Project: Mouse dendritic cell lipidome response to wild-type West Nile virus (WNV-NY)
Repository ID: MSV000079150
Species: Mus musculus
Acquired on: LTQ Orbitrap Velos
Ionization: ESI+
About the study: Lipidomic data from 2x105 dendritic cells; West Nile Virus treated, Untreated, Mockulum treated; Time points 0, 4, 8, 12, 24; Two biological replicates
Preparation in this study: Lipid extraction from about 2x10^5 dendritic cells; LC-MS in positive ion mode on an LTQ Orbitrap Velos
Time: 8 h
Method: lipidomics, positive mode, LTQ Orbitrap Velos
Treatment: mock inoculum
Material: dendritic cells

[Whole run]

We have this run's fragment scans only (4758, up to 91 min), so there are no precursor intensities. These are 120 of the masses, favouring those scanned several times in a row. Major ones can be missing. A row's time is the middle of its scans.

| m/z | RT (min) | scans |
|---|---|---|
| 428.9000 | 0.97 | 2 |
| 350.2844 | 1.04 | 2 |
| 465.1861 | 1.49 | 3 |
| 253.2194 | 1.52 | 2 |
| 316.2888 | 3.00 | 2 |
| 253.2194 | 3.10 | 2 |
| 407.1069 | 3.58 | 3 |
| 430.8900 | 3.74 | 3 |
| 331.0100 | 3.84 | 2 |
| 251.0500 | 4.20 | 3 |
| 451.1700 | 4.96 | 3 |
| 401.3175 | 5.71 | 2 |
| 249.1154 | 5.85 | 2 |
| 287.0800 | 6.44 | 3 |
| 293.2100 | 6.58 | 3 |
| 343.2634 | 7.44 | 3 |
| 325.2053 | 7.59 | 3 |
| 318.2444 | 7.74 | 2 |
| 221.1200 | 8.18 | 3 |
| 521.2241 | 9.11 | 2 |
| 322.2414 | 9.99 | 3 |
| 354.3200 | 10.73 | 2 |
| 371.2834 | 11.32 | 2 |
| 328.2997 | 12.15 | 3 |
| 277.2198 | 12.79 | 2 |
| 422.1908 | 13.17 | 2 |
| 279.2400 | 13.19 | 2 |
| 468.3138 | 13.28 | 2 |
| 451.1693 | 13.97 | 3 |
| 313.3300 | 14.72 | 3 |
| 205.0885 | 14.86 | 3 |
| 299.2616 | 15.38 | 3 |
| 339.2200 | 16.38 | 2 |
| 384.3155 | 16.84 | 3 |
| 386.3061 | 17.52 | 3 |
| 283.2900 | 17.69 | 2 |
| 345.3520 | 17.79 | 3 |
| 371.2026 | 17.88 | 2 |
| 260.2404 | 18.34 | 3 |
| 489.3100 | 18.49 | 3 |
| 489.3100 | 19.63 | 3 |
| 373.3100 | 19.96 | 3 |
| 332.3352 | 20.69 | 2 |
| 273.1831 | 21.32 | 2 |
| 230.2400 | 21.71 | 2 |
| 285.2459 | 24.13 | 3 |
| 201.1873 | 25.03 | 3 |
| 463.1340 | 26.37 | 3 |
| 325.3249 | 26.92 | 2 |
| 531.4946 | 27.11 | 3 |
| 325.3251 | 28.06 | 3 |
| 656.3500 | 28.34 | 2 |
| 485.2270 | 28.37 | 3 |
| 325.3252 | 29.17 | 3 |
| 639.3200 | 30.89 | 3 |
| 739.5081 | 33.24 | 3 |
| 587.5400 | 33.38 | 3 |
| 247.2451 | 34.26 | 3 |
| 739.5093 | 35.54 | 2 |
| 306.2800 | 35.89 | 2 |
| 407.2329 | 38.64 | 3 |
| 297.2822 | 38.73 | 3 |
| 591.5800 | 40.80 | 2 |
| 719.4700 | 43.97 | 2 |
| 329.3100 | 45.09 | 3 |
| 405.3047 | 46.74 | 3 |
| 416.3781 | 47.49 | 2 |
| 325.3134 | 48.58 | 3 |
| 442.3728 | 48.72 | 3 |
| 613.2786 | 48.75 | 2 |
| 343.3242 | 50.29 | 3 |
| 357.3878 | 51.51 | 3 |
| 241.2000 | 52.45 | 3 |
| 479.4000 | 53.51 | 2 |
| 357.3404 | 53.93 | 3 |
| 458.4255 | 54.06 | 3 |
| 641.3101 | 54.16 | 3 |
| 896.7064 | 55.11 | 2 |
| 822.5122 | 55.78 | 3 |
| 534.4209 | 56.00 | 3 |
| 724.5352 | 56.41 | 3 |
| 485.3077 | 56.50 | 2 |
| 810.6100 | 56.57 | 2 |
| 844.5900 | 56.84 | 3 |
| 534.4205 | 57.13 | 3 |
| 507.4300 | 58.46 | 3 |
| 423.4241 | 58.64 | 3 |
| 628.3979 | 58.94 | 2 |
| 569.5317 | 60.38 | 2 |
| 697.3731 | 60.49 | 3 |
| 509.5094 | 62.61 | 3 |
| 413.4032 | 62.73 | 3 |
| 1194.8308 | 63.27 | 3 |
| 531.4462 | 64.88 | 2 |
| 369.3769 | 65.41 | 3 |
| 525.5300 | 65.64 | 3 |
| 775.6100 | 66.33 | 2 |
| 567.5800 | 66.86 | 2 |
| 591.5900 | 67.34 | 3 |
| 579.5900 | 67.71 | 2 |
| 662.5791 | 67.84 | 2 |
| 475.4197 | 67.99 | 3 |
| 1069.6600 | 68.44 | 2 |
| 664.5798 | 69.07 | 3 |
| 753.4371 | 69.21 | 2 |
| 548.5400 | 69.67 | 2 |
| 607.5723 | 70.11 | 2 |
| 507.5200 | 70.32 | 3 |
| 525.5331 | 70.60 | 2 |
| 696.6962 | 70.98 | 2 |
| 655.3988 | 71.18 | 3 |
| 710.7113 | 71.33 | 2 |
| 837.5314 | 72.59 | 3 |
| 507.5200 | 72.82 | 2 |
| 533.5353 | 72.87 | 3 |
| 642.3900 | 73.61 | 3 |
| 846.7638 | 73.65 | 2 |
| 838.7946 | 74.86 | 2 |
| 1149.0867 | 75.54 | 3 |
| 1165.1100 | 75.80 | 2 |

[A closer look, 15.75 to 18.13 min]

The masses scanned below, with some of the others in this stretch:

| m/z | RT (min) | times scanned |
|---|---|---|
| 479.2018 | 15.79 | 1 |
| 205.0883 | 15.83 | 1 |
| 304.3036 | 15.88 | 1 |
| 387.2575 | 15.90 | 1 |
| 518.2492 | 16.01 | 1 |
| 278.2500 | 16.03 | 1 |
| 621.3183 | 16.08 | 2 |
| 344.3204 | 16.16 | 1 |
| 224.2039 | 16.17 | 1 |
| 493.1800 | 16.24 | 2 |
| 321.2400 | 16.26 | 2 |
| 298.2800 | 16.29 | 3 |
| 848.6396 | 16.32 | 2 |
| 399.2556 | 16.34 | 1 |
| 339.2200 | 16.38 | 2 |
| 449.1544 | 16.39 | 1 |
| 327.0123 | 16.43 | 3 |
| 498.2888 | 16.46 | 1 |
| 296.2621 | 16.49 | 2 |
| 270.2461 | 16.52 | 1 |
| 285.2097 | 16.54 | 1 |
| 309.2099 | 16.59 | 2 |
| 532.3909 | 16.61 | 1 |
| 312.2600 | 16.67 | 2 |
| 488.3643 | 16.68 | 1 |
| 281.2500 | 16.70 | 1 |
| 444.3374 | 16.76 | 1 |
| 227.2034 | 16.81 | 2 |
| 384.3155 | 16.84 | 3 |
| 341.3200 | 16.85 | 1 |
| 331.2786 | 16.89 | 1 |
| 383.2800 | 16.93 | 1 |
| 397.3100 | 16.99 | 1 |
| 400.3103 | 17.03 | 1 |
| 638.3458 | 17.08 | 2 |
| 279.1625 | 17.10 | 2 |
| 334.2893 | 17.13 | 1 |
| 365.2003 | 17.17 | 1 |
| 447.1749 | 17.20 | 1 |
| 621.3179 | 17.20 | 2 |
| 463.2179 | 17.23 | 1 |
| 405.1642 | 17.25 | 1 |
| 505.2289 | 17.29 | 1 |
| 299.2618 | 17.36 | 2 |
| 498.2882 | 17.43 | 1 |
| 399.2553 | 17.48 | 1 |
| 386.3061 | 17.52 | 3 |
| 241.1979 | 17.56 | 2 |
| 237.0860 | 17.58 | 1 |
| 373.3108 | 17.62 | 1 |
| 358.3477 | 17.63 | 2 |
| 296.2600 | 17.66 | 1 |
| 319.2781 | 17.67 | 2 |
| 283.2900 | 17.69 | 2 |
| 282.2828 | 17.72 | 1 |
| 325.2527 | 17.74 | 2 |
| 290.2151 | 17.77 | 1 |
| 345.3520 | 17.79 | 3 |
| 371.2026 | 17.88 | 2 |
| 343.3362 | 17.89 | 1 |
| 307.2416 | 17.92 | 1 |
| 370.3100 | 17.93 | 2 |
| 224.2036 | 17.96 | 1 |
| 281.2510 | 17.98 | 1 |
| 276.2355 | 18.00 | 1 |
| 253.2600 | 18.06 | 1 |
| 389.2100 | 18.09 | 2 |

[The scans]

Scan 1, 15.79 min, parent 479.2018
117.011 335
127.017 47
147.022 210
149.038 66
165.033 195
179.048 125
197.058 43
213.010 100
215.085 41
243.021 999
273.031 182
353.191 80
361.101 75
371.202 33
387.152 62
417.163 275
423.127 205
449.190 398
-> Tentative composition C21H37O8P2+.
Assigned peaks:
  127.017: C2H8O4P+
  147.022: C5H8O3P+
  149.038: C5H10O3P+
  165.033: C5H10O4P+
  179.048: C6H12O4P+
  197.058: C6H14O5P+
  213.010: C5H11O5P2+
  215.085: C10H16O3P+
  273.031: C7H15O7P2+
  353.191: C19H30O4P+
  361.101: C15H23O6P2+
  387.152: C18H29O5P2+ loss of C3H8O3
  417.163: C19H31O6P2+ loss of C2H6O2
  449.190: C20H35O7P2+ loss of CH2O

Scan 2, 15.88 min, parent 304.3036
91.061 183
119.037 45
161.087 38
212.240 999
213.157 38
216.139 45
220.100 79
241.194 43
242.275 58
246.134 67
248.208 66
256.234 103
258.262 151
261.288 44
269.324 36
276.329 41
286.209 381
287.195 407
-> [M]+ of C21H38N; a weak lead is Benzododecinium, CCCCCCCCCCCC[N+](C)(C)Cc1ccccc1 or something close to it.

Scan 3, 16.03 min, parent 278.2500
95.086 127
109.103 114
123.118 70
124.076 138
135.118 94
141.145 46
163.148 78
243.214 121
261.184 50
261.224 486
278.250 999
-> Tentatively the lipid FA 18:3 amide (C18H31NO, [M+H]+).
Assigned peaks:
  95.086: C7H11+
  109.103: C8H13+
  123.118: C9H15+
  124.076: C7H10NO+
  135.118: C10H15+
  163.148: C12H19+
  243.214: C18H27+ loss of H2O + NH3
  261.224: C18H29O+ loss of NH3
  278.250: C18H32NO+ precursor

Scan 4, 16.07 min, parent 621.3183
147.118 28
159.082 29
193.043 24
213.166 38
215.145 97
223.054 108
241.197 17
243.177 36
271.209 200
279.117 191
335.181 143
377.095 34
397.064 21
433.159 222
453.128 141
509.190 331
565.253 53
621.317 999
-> Likely formula C33H50O7P2 ([M+H]+, ion C33H51O7P2+).
Assigned peaks:
  147.118: C11H15+
  159.082: C11H11O+
  213.166: C16H21+
  215.145: C15H19O+
  241.197: C18H25+
  243.177: C17H23O+
  271.209: C19H27O+
  377.095: C15H23O7P2+
  397.064: C17H19O7P2+
  433.159: C19H31O7P2+
  453.128: C21H27O7P2+
  509.190: C25H35O7P2+
  565.253: C29H43O7P2+ loss of C4H8
  621.317: C33H51O7P2+ precursor

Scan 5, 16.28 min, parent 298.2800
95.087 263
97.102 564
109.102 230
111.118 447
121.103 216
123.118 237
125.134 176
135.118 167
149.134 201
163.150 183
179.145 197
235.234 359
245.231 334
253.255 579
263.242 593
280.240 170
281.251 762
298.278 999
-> Ion formula C18H36NO2+; adduct and structure open.
Ranked candidates for C18H35NO2 [M+H]+:
  10-oxooctadecanamide, CCCCCCCCC(=O)CCCCCCCCC(N)=O: 24%
  8-(3-octyloxiran-2-yl)octanamide, CCCCCCCCC1OC1CCCCCCCC(N)=O: 8%
  something else: 68%
Assigned peaks:
  95.087: C7H11+
  97.102: C7H13+
  109.102: C8H13+
  111.118: C8H15+
  121.103: C9H13+
  123.118: C9H15+
  125.134: C9H17+
  135.118: C10H15+
  149.134: C11H17+
  163.150: C12H19+
  245.231: C18H29+ loss of 2 H2O + NH3
  253.255: C17H33O+ loss of CH3NO
  263.242: C18H31O+ loss of H2O + NH3
  281.251: C18H33O2+ loss of NH3
  298.278: C18H36NO2+ precursor

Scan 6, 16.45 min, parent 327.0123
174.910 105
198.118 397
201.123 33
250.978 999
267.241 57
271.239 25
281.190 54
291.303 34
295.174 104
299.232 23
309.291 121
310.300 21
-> Tentative composition C9H19Cl3O4P+. A better scan would help confirm this.

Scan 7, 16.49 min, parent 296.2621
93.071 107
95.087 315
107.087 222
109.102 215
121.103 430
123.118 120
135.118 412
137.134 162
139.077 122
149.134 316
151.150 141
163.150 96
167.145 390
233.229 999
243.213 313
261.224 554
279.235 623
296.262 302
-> Ion formula C18H34NO2+; adduct and structure open.
Assigned peaks:
  93.071: C7H9+
  95.087: C7H11+
  107.087: C8H11+
  109.102: C8H13+
  121.103: C9H13+
  123.118: C9H15+
  135.118: C10H15+
  137.134: C10H17+
  139.077: C8H11O2+
  149.134: C11H17+
  151.150: C11H19+
  163.150: C12H19+
  167.145: C11H19O+
  233.229: C17H29+ loss of CH5NO2
  243.213: C18H27+ loss of 2 H2O + NH3
  261.224: C18H29O+ loss of H2O + NH3
  279.235: C18H31O2+ loss of NH3
  296.262: C18H34NO2+ precursor

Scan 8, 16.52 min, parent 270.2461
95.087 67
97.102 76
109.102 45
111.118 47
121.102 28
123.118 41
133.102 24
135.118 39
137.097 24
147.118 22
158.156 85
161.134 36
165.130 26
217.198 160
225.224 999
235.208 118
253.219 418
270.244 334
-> Tentative composition C16H32NO2+.
Assigned peaks:
  95.087: C7H11+
  97.102: C7H13+
  109.102: C8H13+
  111.118: C8H15+
  123.118: C9H15+
  158.156: C9H20NO+
  217.198: C16H25+ loss of 2 H2O + NH3
  225.224: C15H29O+ loss of CH3NO
  235.208: C16H27O+ loss of H2O + NH3
  253.219: C16H29O2+ loss of NH3
  270.244: C16H32NO2+ precursor

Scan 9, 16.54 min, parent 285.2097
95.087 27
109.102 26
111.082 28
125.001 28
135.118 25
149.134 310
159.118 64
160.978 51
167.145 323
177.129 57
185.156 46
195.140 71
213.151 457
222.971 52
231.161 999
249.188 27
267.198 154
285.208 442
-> Likely formula C16H28O4 ([M+H]+, ion C16H29O4+).
Ranked candidates for C16H28O4 [M+H]+:
  1,6-dioxacyclooctadecane-7,18-dione, O=C1CCCCCCCCCCC(=O)OCCCCO1: 17%
  3-methyl-1,5-dioxacycloheptadecane-6,17-dione, CC1COC(=O)CCCCCCCCCCC(=O)OC1: 16%
  something else: 67%
Assigned peaks:
  149.134: C11H17+
  167.145: C11H19O+
  185.156: C11H21O2+
  195.140: C12H19O2+ loss of C4H10O2
  213.151: C12H21O3+ loss of C4H8O
  231.161: C12H23O4+ loss of C4H6
  267.198: C16H27O3+ loss of H2O
  285.208: C16H29O4+ precursor

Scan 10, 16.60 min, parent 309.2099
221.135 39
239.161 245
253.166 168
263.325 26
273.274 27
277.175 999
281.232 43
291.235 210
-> Ion formula C18H29O4+; adduct and structure open. A better scan would help confirm this. Much of the strong signal is not assigned to this ion.

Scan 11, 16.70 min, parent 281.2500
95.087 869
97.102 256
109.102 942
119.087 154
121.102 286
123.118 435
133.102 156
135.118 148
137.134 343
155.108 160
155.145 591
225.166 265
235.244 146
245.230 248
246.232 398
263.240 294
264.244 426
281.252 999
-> Tentative composition C18H33O2+. A better scan would help confirm this.
Assigned peaks:
  95.087: C7H11+
  97.102: C7H13+
  109.102: C8H13+
  119.087: C9H11+
  121.102: C9H13+
  123.118: C9H15+
  133.102: C10H13+
  135.118: C10H15+
  137.134: C10H17+
  155.108: C9H15O2+
  155.145: C10H19O+
  235.244: C17H31+ loss of CH2O2
  245.230: C18H29+ loss of 2 H2O
  263.240: C18H31O+ loss of H2O
  281.252: C18H33O2+ precursor

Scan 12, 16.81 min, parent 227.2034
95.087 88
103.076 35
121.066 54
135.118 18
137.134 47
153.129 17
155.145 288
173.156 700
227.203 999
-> Ion formula C14H27O2+; adduct and structure open.
Assigned peaks:
  95.087: C7H11+
  103.076: C5H11O2+
  137.134: C10H17+ loss of C4H10O2
  155.145: C10H19O+ loss of C4H8O
  173.156: C10H21O2+ loss of C4H6
  227.203: C14H27O2+ precursor

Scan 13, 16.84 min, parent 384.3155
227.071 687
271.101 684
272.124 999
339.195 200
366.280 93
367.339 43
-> Tentative composition C22H42NO4+. A better scan would help confirm this. Much of the strong signal is not assigned to this ion.

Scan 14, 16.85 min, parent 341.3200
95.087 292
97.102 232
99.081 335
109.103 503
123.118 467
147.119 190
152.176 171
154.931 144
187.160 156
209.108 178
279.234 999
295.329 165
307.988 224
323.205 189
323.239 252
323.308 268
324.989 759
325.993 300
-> Mass differences fit H2O to 323.308. Low-mass fragments fit 147.119 C11H15+, 123.118 C9H15+, 109.103 C8H13+, 97.102 C7H13+, 95.087 C7H11+.

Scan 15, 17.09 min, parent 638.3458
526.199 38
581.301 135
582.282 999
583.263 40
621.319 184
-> Tentative formulas, best first: C35H48N3O8+ 0.11. Mass differences fit NH3 to 621.319, C4H8 to 582.282.

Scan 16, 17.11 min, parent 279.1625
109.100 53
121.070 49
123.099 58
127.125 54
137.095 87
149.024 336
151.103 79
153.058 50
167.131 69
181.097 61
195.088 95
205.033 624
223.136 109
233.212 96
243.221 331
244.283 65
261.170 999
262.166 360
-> Ion formula C16H23O4+; adduct and structure open. A better scan would help confirm this. Much of the strong signal is not assigned to this ion.

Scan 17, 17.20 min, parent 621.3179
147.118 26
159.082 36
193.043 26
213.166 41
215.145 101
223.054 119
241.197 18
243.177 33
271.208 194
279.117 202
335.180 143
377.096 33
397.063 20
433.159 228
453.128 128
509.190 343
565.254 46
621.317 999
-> Likely formula C33H50O7P2 ([M+H]+, ion C33H51O7P2+).
Assigned peaks:
  147.118: C11H15+
  159.082: C11H11O+
  213.166: C16H21+
  215.145: C15H19O+
  223.054: C11H12O3P+
  241.197: C18H25+
  243.177: C17H23O+
  271.208: C19H27O+
  377.096: C15H23O7P2+
  397.063: C17H19O7P2+
  433.159: C19H31O7P2+
  453.128: C21H27O7P2+
  509.190: C25H35O7P2+
  565.254: C29H43O7P2+ loss of C4H8
  621.317: C33H51O7P2+ precursor

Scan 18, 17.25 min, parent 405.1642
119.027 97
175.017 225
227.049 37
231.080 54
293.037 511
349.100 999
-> Tentative formulas, best first: C24H22FN2O3+ 0.08. Mass differences fit C4H8 to 349.100.

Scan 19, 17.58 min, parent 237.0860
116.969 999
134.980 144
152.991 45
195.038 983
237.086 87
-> Likely calcium adduct ion: CaC8H21O3S+.

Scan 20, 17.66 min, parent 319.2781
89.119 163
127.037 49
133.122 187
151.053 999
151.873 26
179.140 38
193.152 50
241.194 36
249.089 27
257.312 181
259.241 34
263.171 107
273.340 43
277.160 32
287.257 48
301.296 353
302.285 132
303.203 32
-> Tentative composition C20H35N2O+. A better scan would help confirm this. Much of the strong signal is not assigned to this ion.

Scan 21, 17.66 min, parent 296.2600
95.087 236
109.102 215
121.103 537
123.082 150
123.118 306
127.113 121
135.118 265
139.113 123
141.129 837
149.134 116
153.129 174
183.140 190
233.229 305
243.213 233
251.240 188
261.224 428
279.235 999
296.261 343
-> Ion formula C18H34NO2+; adduct and structure open.
Assigned peaks:
  95.087: C7H11+
  109.102: C8H13+
  121.103: C9H13+
  123.082: C8H11O+
  123.118: C9H15+
  127.113: C8H15O+
  135.118: C10H15+
  139.113: C9H15O+
  141.129: C9H17O+
  149.134: C11H17+
  153.129: C10H17O+
  183.140: C11H19O2+
  233.229: C17H29+ loss of CH5NO2
  243.213: C18H27+ loss of 2 H2O + NH3
  251.240: C17H31O+ loss of CH3NO
  261.224: C18H29O+ loss of H2O + NH3
  279.235: C18H31O2+ loss of NH3
  296.261: C18H34NO2+ precursor

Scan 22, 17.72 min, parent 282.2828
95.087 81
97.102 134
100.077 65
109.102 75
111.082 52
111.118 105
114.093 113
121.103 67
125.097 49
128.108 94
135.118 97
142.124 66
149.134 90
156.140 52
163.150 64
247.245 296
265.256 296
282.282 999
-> Tentatively the lipid FA 18:1 amide (C18H35NO, [M+H]+).
Assigned peaks:
  95.087: C7H11+
  97.102: C7H13+
  100.077: C5H10NO+
  109.102: C8H13+
  111.082: C7H11O+
  111.118: C8H15+
  114.093: C6H12NO+
  121.103: C9H13+
  125.097: C8H13O+
  128.108: C7H14NO+
  135.118: C10H15+
  142.124: C8H16NO+
  149.134: C11H17+
  156.140: C9H18NO+
  247.245: C18H31+ loss of H2O + NH3
  265.256: C18H33O+ loss of NH3
  282.282: C18H36NO+ precursor

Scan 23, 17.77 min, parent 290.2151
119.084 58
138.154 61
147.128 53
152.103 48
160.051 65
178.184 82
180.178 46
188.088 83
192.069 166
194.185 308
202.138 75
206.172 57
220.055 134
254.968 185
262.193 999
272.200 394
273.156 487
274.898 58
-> Tentative composition C18H28NO2+. A better scan would help confirm this.

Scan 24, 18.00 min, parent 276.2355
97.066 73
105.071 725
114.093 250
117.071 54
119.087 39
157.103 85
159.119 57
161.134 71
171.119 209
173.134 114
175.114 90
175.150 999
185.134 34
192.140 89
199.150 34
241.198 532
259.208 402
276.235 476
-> Likely formula C18H29NO ([M+H]+, ion C18H30NO+).
Ranked candidates for C18H29NO [M+H]+:
  6-(2-hexylphenyl)hexanamide, CCCCCCc1ccccc1CCCCCC(N)=O: 6%
  CCCCCCc1ccc(CCCCCC(N)=O)cc1 (in silico): 5%
  something else: 89%
Assigned peaks:
  97.066: C6H9O+
  105.071: C8H9+
  114.093: C6H12NO+
  117.071: C9H9+
  159.119: C12H15+
  161.134: C12H17+
  173.134: C13H17+
  175.114: C12H15O+
  175.150: C13H19+
  192.140: C12H18NO+ loss of C6H12
  241.198: C18H25+ loss of H2O + NH3
  259.208: C18H27O+ loss of NH3
  276.235: C18H30NO+ precursor

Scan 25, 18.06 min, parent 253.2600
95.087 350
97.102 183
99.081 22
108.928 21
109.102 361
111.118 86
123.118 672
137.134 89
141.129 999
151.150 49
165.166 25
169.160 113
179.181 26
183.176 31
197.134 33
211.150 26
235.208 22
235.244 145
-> Unknown.

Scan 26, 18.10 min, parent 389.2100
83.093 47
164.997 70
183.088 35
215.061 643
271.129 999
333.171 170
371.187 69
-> Likely formula C19H33O6P ([M+H]+, ion C19H34O6P+). A better scan would help confirm this.
Ranked candidates for C19H33O6P [M+H]+:
  CC(C)(C)c1ccc(OP(O)OCC(CO)(CO)CO)c(C(C)(C)C)c1: 41%
  something else: 59%
Assigned peaks:
  164.997: C4H6O5P+

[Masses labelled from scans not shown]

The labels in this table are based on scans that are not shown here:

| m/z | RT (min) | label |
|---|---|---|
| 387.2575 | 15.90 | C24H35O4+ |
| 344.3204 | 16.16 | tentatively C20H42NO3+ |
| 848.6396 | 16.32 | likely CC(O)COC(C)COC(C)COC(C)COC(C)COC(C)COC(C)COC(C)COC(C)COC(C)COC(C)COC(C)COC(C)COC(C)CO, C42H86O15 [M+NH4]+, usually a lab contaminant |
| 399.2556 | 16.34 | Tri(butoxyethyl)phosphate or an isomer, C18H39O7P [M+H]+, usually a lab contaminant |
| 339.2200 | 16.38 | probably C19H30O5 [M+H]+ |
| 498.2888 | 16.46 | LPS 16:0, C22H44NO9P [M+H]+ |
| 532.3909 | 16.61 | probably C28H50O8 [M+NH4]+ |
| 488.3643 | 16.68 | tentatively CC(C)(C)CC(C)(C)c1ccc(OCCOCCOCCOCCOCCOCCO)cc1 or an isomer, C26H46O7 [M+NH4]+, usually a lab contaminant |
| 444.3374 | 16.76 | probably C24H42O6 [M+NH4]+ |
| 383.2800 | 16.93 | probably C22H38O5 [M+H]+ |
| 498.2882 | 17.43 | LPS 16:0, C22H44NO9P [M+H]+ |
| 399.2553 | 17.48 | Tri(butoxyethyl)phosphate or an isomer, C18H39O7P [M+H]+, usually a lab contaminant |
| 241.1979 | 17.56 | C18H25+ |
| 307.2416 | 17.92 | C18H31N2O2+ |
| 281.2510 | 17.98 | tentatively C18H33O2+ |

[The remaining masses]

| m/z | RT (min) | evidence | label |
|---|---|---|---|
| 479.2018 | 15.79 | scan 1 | tentatively C21H37O8P2+ |
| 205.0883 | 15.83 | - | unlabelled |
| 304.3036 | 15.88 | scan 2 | tentatively Benzododecinium or an isomer, C21H38N [M]+, usually a lab contaminant |
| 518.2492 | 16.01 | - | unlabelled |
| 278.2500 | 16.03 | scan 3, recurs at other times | tentatively FA 18:3 amide, C18H31NO [M+H]+ (perhaps background, or a peak's tail) |
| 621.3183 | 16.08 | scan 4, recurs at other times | probably C33H50O7P2 [M+H]+ (perhaps background, or a peak's tail) |
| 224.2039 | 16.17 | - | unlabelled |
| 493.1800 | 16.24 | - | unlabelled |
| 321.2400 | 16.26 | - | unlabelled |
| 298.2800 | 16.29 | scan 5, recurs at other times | C18H36NO2+ (perhaps background, or a peak's tail) |
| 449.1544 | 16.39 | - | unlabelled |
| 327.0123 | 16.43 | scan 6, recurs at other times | tentatively C9H19Cl3O4P+ (perhaps background, or a peak's tail) |
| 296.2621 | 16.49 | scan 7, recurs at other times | C18H34NO2+ (perhaps background, or a peak's tail) |
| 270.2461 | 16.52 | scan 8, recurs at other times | tentatively C16H32NO2+ (perhaps background, or a peak's tail) |
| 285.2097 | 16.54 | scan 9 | probably C16H28O4 [M+H]+ |
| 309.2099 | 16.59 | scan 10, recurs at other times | probably C18H29O4+ (the spectrum may be mixed) (perhaps background, or a peak's tail) |
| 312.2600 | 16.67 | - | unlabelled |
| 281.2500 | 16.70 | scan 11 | tentatively C18H33O2+ |
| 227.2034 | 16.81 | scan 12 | C14H27O2+ |
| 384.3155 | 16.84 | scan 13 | tentatively C22H42NO4+ (the spectrum may be mixed) |
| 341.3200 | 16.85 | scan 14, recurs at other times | unlabelled (perhaps background, or a peak's tail) |
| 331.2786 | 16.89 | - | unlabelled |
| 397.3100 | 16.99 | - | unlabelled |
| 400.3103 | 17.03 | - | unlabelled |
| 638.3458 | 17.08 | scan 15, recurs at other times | unlabelled (perhaps background, or a peak's tail) |
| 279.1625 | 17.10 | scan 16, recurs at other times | probably C16H23O4+ (the spectrum may be mixed) (perhaps background, or a peak's tail) |
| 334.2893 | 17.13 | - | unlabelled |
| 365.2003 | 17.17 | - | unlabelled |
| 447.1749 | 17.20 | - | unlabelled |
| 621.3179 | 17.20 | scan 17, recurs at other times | probably C33H50O7P2 [M+H]+ (perhaps background, or a peak's tail) |
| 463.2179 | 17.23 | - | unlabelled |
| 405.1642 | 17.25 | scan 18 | unlabelled |
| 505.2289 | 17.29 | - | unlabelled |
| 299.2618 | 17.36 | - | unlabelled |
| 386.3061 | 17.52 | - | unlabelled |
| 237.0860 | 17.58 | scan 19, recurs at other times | probably a calcium adduct ion (perhaps background, or a peak's tail) |
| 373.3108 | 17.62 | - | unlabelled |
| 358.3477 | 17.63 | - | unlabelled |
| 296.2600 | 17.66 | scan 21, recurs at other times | C18H34NO2+ (perhaps background, or a peak's tail) |
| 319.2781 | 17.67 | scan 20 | tentatively C20H35N2O+ (the spectrum may be mixed) |
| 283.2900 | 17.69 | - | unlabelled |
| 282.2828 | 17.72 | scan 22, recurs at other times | tentatively FA 18:1 amide, C18H35NO [M+H]+, usually a lab contaminant (perhaps background, or a peak's tail) |
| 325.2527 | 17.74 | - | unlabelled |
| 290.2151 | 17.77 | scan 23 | tentatively C18H28NO2+ |
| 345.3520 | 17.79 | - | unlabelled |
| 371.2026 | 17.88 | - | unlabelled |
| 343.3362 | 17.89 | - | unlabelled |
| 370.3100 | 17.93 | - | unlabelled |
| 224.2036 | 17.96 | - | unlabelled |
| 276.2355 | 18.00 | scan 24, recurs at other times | probably C18H29NO [M+H]+ (perhaps background, or a peak's tail) |
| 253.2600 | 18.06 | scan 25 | unlabelled |
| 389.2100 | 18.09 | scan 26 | probably C19H33O6P [M+H]+ |